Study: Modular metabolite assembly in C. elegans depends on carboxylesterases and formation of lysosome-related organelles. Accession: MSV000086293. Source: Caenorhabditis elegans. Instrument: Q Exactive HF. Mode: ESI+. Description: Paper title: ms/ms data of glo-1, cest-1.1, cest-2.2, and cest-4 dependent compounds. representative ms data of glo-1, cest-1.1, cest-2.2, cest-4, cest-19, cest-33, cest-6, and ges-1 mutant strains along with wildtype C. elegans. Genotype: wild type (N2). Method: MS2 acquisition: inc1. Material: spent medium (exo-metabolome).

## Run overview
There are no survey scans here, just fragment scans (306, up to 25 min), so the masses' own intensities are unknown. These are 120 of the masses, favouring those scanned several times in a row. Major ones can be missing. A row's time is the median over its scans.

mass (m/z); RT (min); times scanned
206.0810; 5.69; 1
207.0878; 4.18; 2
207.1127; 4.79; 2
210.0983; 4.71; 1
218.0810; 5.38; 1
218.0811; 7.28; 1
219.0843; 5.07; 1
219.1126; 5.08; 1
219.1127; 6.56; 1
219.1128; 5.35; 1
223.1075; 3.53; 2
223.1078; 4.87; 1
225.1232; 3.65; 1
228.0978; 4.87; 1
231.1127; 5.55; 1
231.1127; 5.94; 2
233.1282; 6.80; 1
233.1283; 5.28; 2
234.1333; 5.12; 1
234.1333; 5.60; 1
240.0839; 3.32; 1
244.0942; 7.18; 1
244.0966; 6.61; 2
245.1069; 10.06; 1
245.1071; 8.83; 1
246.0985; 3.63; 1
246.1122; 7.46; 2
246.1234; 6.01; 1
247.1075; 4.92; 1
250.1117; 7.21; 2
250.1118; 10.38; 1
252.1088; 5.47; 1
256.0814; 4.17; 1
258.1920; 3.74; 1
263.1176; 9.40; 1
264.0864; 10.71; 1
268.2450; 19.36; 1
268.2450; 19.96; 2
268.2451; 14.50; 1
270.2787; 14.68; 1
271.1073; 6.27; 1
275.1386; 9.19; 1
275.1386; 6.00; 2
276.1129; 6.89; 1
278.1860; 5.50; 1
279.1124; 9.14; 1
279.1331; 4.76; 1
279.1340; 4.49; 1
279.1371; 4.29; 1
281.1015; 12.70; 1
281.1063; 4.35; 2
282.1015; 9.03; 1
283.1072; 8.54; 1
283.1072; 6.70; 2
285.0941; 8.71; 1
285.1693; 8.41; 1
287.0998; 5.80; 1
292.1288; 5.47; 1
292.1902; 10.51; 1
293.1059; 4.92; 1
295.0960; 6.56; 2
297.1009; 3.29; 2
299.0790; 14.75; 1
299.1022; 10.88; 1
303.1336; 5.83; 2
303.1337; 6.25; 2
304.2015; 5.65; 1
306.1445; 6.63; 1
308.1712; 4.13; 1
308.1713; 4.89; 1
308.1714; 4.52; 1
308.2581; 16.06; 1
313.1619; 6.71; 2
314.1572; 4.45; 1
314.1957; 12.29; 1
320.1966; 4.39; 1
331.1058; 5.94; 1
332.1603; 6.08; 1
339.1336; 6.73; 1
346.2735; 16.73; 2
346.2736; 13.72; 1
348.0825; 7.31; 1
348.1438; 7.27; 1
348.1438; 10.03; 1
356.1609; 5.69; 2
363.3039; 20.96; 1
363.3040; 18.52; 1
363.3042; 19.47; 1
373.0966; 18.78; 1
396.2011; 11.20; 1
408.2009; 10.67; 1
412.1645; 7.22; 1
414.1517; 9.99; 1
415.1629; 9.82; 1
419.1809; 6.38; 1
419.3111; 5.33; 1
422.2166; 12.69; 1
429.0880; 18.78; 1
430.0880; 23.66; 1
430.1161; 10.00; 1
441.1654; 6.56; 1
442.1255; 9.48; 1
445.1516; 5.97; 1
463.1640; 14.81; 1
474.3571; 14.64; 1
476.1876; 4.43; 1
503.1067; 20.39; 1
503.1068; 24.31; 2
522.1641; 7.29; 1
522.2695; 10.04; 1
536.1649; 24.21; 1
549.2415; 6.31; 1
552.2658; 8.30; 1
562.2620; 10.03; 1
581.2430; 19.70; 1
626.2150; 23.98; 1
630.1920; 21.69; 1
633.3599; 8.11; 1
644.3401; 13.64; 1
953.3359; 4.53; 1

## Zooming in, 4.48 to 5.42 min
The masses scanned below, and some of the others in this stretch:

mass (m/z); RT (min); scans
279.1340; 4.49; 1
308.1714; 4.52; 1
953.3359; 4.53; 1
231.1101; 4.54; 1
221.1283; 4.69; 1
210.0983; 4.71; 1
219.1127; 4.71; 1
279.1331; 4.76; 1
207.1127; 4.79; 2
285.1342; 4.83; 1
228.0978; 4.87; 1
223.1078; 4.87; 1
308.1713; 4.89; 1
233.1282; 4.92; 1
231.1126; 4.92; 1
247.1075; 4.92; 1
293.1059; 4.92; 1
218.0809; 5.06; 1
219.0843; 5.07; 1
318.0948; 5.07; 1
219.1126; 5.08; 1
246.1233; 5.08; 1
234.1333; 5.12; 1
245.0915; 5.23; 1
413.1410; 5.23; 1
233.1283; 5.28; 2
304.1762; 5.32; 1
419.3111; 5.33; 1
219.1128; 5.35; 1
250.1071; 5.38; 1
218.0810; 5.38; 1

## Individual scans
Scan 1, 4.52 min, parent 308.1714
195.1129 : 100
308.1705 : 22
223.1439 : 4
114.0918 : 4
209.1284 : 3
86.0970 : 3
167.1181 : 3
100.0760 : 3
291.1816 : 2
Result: No confident match or formula.

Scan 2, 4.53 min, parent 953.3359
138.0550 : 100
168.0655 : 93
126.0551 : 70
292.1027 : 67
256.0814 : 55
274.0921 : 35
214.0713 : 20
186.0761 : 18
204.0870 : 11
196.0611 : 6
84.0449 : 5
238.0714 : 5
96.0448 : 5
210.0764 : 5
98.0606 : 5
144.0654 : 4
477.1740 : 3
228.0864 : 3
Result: Small ions: 138.0550 C7H8NO2+, 126.0551 C6H8NO2+, 84.0449 C4H6NO+.

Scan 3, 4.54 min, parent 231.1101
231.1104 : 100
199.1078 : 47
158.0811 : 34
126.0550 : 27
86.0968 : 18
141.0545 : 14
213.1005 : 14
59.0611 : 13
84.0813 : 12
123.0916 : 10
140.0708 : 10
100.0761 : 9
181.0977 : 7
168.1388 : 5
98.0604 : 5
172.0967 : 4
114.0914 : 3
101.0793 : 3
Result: Losses from the precursor: H2O to 213.1005. Small ions: 158.0811 C7H12NO3+, 140.0708 C7H10NO2+, 126.0550 C6H8NO2+, 123.0916 C7H11N2+, 114.0914 C6H12NO+, 100.0761 C5H10NO+, 98.0604 C5H8NO+, 86.0968 C5H12N+, 84.0813 C5H10N+, 59.0611 C2H7N2+.

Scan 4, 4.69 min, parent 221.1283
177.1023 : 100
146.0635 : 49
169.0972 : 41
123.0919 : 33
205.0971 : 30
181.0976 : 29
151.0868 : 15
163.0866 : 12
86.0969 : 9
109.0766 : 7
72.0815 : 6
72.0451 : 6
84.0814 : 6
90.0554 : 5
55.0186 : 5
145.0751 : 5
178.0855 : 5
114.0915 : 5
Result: Tentative composition C12H17N2O2+.
Peaks:
- 55.0186: C3H3O+
- 72.0451: C3H6NO+
- 72.0815: C4H10N+
- 84.0814: C5H10N+
- 86.0969: C5H12N+
- 90.0554: C3H8NO2+
- 109.0766: C6H9N2+
- 114.0915: C6H12NO+
- 123.0919: C7H11N2+
- 151.0868: C8H11N2O+
- 163.0866: C9H11N2O+
- 169.0972: C8H13N2O2+
- 177.1023: C10H13N2O+
- 181.0976: C9H13N2O2+
- 205.0971: C11H13N2O2+

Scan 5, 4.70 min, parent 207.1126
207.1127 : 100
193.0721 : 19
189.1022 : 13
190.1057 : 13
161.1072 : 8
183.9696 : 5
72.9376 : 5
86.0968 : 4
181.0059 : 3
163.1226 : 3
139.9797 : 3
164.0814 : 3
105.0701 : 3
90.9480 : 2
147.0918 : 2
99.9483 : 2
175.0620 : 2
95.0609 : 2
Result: Ion C11H15N2O2+, likely [M+H]+ of C11H14N2O2; structure open.

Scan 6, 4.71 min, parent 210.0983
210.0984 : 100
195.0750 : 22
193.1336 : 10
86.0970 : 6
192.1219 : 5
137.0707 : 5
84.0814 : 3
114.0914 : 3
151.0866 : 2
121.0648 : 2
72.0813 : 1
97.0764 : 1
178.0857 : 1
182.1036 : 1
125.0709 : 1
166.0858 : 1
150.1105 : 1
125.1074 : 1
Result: Tentative composition C8H12N5O2+.
Possible structures for C8H11N5O2 [M+H]+ (probability):
- 2-amino-6-methoxy-7,9-dimethylpurin-8-one, COc1nc(N)nc2c1n(C)c(=O)n2C (12%)
- 8-(dimethylamino)-7-methyl-3H-purine-2,6-dione, CN(C)c1nc2[nH]c(=O)[nH]c(=O)c2n1C (5%)
- other (83%)
Peaks:
- 72.0813: C4H10N+
- 84.0814: C5H10N+
- 86.0970: C5H12N+
- 97.0764: C5H9N2+
- 114.0914: C6H12NO+
- 125.0709: C6H9N2O+
- 137.0707: C7H9N2O+
- 182.1036: C7H12N5O+
- 195.0750: C7H9N5O2+•
- 210.0984: C8H12N5O2+ precursor

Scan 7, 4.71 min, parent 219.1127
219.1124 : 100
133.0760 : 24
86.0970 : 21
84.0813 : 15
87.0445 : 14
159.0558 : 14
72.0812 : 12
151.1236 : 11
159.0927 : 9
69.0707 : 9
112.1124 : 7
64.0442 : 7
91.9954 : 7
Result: Ion formula C12H15N2O2+; adduct and structure open.
Possible structures for C12H14N2O2 [M+H]+ (probability):
- 4-hydroxy-N-(1H-indol-3-yl)butanamide, O=C(CCCO)Nc1c[nH]c2ccccc12 (17%)
- other (83%)
Peaks:
- 69.0707: C5H9+
- 72.0812: C4H10N+
- 84.0813: C5H10N+
- 87.0445: C4H7O2+
- 133.0760: C8H9N2+
- 159.0558: C9H7N2O+
- 159.0927: C10H11N2+
- 219.1124: C12H15N2O2+ precursor

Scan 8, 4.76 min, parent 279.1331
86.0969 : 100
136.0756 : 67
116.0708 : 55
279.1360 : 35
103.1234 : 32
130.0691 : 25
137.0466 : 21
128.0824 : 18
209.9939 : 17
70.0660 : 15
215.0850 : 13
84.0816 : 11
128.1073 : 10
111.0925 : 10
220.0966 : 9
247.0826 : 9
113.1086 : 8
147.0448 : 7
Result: Small ions: 136.0756 C8H10NO+, 128.1073 C7H14NO+, 128.0824 C5H10N3O+, 116.0708 C5H10NO2+, 111.0925 C6H11N2+, 103.1234 C5H15N2+, 86.0969 C5H12N+. Formula candidates: C14H19N2O4+ 0.50. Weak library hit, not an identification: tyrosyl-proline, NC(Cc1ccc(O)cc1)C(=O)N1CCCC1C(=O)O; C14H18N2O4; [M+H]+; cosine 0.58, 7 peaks.

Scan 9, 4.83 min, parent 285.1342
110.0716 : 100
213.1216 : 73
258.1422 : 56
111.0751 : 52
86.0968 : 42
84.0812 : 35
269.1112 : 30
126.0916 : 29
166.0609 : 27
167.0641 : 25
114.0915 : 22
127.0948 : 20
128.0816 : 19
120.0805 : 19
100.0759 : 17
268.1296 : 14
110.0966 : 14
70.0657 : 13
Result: Small ions: 166.0609 C7H8N3O2+, 126.0916 C7H12NO+, 120.0805 C8H10N+, 114.0915 C6H12NO+, 110.0966 C7H12N+, 110.0716 C5H8N3+, 100.0759 C5H10NO+, 86.0968 C5H12N+, 84.0812 C5H10N+, 70.0657 C4H8N+.

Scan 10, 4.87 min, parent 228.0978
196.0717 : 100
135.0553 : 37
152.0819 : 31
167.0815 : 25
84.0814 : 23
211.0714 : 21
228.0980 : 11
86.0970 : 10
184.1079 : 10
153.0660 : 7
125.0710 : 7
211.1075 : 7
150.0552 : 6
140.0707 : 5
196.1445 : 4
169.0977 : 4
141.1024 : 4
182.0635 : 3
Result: Ion formula C9H14N3O4+; adduct and structure open.
Peaks:
- 84.0814: C5H10N+
- 86.0970: C5H12N+
- 125.0710: C6H9N2O+
- 135.0553: C7H7N2O+
- 140.0707: C7H10NO2+
- 150.0552: C8H8NO2+
- 152.0819: C7H10N3O+
- 153.0660: C7H9N2O2+
- 167.0815: C8H11N2O2+
- 169.0977: C8H13N2O2+
- 184.1079: C8H14N3O2+
- 196.0717: C8H10N3O3+
- 211.0714: C9H11N2O4+
- 228.0980: C9H14N3O4+ precursor

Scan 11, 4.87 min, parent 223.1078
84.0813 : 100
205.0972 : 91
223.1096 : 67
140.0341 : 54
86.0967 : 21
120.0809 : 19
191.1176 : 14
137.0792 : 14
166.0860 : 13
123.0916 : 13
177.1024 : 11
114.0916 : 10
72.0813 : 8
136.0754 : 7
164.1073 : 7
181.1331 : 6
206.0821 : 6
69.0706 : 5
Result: Ion C11H15N2O3+, likely [M+H]+ of C11H14N2O3; structure open. Class: Pyridines and derivatives.
Peaks:
- 69.0706: C5H9+
- 72.0813: C4H10N+
- 84.0813: C5H10N+
- 86.0967: C5H12N+
- 114.0916: C6H12NO+
- 120.0809: C8H10N+
- 123.0916: C7H11N2+
- 136.0754: C8H10NO+
- 140.0341: C6H6NO3+
- 164.1073: C10H14NO+
- 166.0860: C9H12NO2+
- 177.1024: C10H13N2O+
- 205.0972: C11H13N2O2+
- 206.0821: C11H12NO3+
- 223.1096: C11H15N2O3+ precursor

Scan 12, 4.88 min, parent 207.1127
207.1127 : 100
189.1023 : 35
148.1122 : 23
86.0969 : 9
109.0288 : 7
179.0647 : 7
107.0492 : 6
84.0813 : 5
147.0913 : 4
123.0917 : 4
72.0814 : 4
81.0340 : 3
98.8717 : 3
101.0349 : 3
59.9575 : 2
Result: Ion formula C11H15N2O2+; adduct and structure open.
Possible structures for C11H14N2O2 [M+H]+ (probability):
- 4-oxo-N-(pyridin-3-ylmethyl)pentanamide, CC(=O)CCC(=O)NCc1cccnc1 (10%)
- other (90%)
Peaks:
- 72.0814: C4H10N+
- 81.0340: C5H5O+
- 84.0813: C5H10N+
- 86.0969: C5H12N+
- 101.0349: C3H5N2O2+
- 107.0492: C7H7O+
- 109.0288: C6H5O2+
- 123.0917: C7H11N2+
- 147.0913: C9H11N2+
- 148.1122: C10H14N+
- 189.1023: C11H13N2O+
- 207.1127: C11H15N2O2+ precursor

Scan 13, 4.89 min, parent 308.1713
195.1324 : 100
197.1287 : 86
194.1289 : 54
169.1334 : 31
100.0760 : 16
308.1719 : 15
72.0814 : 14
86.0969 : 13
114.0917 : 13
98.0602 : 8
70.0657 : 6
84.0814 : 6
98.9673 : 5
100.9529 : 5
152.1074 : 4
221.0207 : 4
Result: Small ions: 114.0917 C6H12NO+, 100.0760 C5H10NO+, 98.0602 C5H8NO+, 86.0969 C5H12N+, 84.0814 C5H10N+, 72.0814 C4H10N+, 70.0657 C4H8N+.

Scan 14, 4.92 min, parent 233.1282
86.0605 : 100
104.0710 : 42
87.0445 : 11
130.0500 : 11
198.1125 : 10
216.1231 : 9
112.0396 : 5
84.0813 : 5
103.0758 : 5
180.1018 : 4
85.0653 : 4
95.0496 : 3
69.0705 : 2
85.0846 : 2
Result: Ion C13H17N2O2+, likely [M+H]+ of C13H16N2O2; structure open.
Peaks:
- 84.0813: C5H10N+
- 86.0605: C4H8NO+
- 87.0445: C4H7O2+
- 103.0758: C5H11O2+
- 104.0710: C4H10NO2+
- 112.0396: C5H6NO2+

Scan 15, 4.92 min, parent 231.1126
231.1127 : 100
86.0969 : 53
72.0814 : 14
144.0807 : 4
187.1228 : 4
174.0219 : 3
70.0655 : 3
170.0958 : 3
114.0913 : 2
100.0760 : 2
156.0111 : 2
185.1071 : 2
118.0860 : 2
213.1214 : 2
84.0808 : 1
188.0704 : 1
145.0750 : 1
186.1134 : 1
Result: Tentative composition C13H15N2O2+. The call may need more than this one scan.

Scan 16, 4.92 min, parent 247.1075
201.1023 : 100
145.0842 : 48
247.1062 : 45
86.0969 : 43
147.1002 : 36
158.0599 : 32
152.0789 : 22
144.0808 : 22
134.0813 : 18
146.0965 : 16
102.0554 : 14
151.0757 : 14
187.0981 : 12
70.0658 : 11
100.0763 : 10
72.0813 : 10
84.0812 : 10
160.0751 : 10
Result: Ion C13H15N2O3+, likely [M+H]+ of C13H14N2O3; structure open.
Peaks:
- 70.0658: C4H8N+
- 72.0813: C4H10N+
- 84.0812: C5H10N+
- 100.0763: C5H10NO+
- 102.0554: C4H8NO2+
- 144.0808: C10H10N+
- 146.0965: C10H12N+
- 151.0757: C9H11O2+
- 158.0599: C10H8NO+
- 160.0751: C10H10NO+
- 201.1023: C12H13N2O+
- 247.1062: C13H15N2O3+ precursor

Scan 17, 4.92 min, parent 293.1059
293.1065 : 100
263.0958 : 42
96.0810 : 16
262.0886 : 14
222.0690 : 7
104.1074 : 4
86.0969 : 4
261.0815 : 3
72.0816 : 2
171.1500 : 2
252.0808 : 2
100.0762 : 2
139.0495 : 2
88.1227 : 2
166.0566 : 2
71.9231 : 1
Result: Losses from the precursor: CH2O to 263.0958. Small ions: 96.0810 C6H10N+, 86.0969 C5H12N+, 72.0816 C4H10N+. Formula candidates: C13H17N4O2S+ 0.08.

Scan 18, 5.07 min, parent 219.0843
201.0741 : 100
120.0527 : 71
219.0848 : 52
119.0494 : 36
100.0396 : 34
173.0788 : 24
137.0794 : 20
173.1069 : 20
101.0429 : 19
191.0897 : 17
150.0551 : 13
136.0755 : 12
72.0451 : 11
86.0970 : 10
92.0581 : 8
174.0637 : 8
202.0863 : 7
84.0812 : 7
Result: Ion formula C12H12NO3+; adduct and structure open. The selected precursor is its M+1 isotope peak.

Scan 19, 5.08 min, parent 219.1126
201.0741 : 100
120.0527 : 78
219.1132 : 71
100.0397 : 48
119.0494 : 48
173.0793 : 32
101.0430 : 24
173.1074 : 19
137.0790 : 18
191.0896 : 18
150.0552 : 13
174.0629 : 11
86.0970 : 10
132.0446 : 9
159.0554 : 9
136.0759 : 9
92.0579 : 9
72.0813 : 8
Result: Ion C12H15N2O2+, likely [M+H]+ of C12H14N2O2; structure open.

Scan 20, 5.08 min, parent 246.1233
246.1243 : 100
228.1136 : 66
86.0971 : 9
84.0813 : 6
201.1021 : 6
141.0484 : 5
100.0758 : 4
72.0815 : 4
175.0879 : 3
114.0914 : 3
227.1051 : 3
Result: Tentative composition C13H16N3O2+.
Peaks:
- 72.0815: C4H10N+
- 84.0813: C5H10N+
- 86.0971: C5H12N+
- 100.0758: C5H10NO+
- 114.0914: C6H12NO+
- 175.0879: C10H11N2O+
- 201.1021: C12H13N2O+
- 228.1136: C13H14N3O+
- 246.1243: C13H16N3O2+ precursor

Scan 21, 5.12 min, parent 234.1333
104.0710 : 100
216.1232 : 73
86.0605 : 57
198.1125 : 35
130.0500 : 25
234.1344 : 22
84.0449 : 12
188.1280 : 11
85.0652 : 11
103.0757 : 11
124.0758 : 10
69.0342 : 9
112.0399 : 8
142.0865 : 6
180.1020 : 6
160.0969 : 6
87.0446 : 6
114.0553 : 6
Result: Formula C10H19NO5, ion [M+H]+. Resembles Hopantenic acid (CC(C)(CO)C(O)C(=O)NCCCC(=O)O) but not peak for peak; possibly an isomer. Belongs to Organic acids and derivatives / Carboxylic acids and derivatives.
Peaks:
- 69.0342: C4H5O+
- 84.0449: C4H6NO+
- 85.0652: C5H9O+
- 86.0605: C4H8NO+
- 87.0446: C4H7O2+
- 103.0757: C5H11O2+
- 104.0710: C4H10NO2+
- 112.0399: C5H6NO2+
- 130.0500: C5H8NO3+
- 180.1020: C10H14NO2+
- 198.1125: C10H16NO3+
- 216.1232: C10H18NO4+
- 234.1344: C10H20NO5+ precursor

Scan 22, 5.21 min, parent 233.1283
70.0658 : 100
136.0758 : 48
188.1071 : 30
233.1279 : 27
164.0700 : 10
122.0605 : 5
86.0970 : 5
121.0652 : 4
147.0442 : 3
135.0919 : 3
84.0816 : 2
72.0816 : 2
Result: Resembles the [M+H]+ spectrum of tyrosyl-proline (NC(Cc1ccc(O)cc1)C(=O)N1CCCC1C(=O)O, m/z 279.1339); the precursor differs by -CH2O2. That gives C13H16N2O2 ([M+H]+). The formula is firmer than the structure.
Peaks:
- 70.0658: C4H8N+
- 72.0816: C4H10N+
- 84.0816: C5H10N+
- 86.0970: C5H12N+
- 121.0652: C8H9O+
- 136.0758: C8H10NO+
- 147.0442: C9H7O2+
- 188.1071: C12H14NO+
- 233.1279: C13H17N2O2+ precursor

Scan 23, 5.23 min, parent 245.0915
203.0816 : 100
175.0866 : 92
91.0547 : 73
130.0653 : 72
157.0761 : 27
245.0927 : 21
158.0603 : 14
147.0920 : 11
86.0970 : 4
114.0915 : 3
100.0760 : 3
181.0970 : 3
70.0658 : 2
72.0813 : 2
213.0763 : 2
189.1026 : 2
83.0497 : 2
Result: Ion C13H13N2O3+, likely [M+H]+ of C13H12N2O3; structure open.
Possible structures for C13H12N2O3 [M+H]+ (probability):
- 1-acetyl-3-benzylidenepiperazine-2,5-dione, CC(=O)N1CC(=O)NC(=Cc2ccccc2)C1=O (48%)
- other (52%)
Peaks:
- 91.0547: C7H7+
- 130.0653: C9H8N+
- 147.0920: C9H11N2+
- 157.0761: C10H9N2+
- 158.0603: C10H8NO+
- 175.0866: C10H11N2O+
- 203.0816: C11H11N2O2+
- 245.0927: C13H13N2O3+ precursor

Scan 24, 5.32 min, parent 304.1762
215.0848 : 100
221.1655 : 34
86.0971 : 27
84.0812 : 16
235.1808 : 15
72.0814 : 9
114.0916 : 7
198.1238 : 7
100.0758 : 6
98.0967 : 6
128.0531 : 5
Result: Small ions: 114.0916 C6H12NO+, 100.0758 C5H10NO+, 98.0967 C6H12N+, 86.0971 C5H12N+, 84.0812 C5H10N+, 72.0814 C4H10N+.

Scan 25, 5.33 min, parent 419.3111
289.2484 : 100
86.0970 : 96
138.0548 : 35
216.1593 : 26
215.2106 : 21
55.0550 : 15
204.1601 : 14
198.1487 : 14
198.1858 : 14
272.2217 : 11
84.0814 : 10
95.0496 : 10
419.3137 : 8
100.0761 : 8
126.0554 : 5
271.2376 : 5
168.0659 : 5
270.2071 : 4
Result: Tentative composition C21H43N2O6+.
Peaks:
- 55.0550: C4H7+
- 84.0814: C5H10N+
- 86.0970: C5H12N+
- 95.0496: C6H7O+
- 100.0761: C5H10NO+
- 126.0554: C6H8NO2+
- 138.0548: C7H8NO2+
- 168.0659: C8H10NO3+
- 198.1487: C11H20NO2+
- 198.1858: C12H24NO+
- 204.1601: C10H22NO3+
- 216.1593: C11H22NO3+
- 270.2071: C15H28NO3+
- 271.2376: C15H31N2O2+
- 272.2217: C15H30NO3+
- 289.2484: C15H33N2O3+
- 419.3137: C21H43N2O6+ precursor

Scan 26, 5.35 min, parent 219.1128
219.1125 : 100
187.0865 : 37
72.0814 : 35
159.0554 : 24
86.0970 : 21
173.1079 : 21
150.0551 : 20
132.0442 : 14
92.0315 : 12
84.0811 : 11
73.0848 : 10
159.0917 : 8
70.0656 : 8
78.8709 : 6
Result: Ion formula C12H15N2O2+; adduct and structure open.
Peaks:
- 70.0656: C4H8N+
- 72.0814: C4H10N+
- 84.0811: C5H10N+
- 132.0442: C8H6NO+
- 150.0551: C8H8NO2+
- 159.0554: C9H7N2O+
- 159.0917: C10H11N2+
- 173.1079: C11H13N2+
- 187.0865: C11H11N2O+
- 219.1125: C12H15N2O2+ precursor

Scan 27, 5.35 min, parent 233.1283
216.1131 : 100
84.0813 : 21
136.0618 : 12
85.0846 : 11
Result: Ion formula C13H17N2O2+; adduct and structure open. A better scan would help confirm this. Some main peaks are unassigned, so the spectrum may be mixed.

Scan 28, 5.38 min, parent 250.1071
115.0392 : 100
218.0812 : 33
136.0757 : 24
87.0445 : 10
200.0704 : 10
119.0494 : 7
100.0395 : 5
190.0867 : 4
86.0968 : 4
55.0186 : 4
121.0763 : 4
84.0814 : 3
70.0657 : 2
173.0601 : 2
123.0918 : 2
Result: Ion formula C13H16NO4+; adduct and structure open.
Possible structures for C13H15NO4 [M+H]+ (probability):
- COC(=O)CCC(=O)NC=Cc1ccc(O)cc1 (in silico) (11%)
- other (89%)
Peaks:
- 87.0445: C4H7O2+
- 100.0395: C4H6NO2+
- 115.0392: C5H7O3+
- 119.0494: C8H7O+
- 136.0757: C8H10NO+
- 200.0704: C12H10NO2+
- 218.0812: C12H12NO3+

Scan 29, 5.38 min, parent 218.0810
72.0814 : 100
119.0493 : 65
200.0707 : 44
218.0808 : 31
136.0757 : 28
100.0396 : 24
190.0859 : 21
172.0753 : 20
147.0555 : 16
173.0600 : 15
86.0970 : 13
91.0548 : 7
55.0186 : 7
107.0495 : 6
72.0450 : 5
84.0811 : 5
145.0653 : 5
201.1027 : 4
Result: Ion formula C12H12NO3+; adduct and structure open. A better scan would help confirm this.
Peaks:
- 55.0186: C3H3O+
- 72.0450: C3H6NO+
- 91.0548: C7H7+
- 100.0396: C4H6NO2+
- 107.0495: C7H7O+
- 119.0493: C8H7O+
- 136.0757: C8H10NO+
- 145.0653: C10H9O+
- 172.0753: C11H10NO+
- 173.0600: C11H9O2+
- 190.0859: C11H12NO2+
- 200.0707: C12H10NO2+
- 218.0808: C12H12NO3+ precursor

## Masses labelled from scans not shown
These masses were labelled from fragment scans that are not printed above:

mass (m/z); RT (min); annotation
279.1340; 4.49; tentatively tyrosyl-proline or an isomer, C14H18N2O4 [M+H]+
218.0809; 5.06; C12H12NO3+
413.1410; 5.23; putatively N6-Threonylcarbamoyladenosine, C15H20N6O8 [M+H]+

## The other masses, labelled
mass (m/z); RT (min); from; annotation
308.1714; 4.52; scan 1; unknown
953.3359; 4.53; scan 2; unknown
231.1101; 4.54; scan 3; unknown
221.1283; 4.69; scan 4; tentatively C12H17N2O2+
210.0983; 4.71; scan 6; tentatively C8H12N5O2+
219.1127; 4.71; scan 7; C12H15N2O2+
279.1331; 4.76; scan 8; unknown
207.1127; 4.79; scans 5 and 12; probably C11H14N2O2 [M+H]+
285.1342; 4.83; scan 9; unknown
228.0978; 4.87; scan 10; C9H14N3O4+
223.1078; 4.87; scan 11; probably C11H14N2O3 [M+H]+
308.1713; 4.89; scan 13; unknown
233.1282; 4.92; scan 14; probably C13H16N2O2 [M+H]+
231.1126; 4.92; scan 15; tentatively C13H15N2O2+
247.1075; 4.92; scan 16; probably C13H14N2O3 [M+H]+
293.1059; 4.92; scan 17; unknown
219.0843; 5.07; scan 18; perhaps an isotope peak of C12H12NO3+
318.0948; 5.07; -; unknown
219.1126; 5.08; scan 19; probably C12H14N2O2 [M+H]+
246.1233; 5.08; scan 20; tentatively C13H16N3O2+
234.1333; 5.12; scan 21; tentatively Hopantenic acid or an isomer, C10H19NO5 [M+H]+
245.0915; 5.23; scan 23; probably C13H12N2O3 [M+H]+
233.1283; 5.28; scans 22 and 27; probably C13H16N2O2 [M+H]+
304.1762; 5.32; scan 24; unknown
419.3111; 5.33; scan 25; tentatively C21H43N2O6+
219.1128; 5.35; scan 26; C12H15N2O2+
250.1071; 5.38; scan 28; C13H16NO4+
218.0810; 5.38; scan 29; probably C12H12NO3+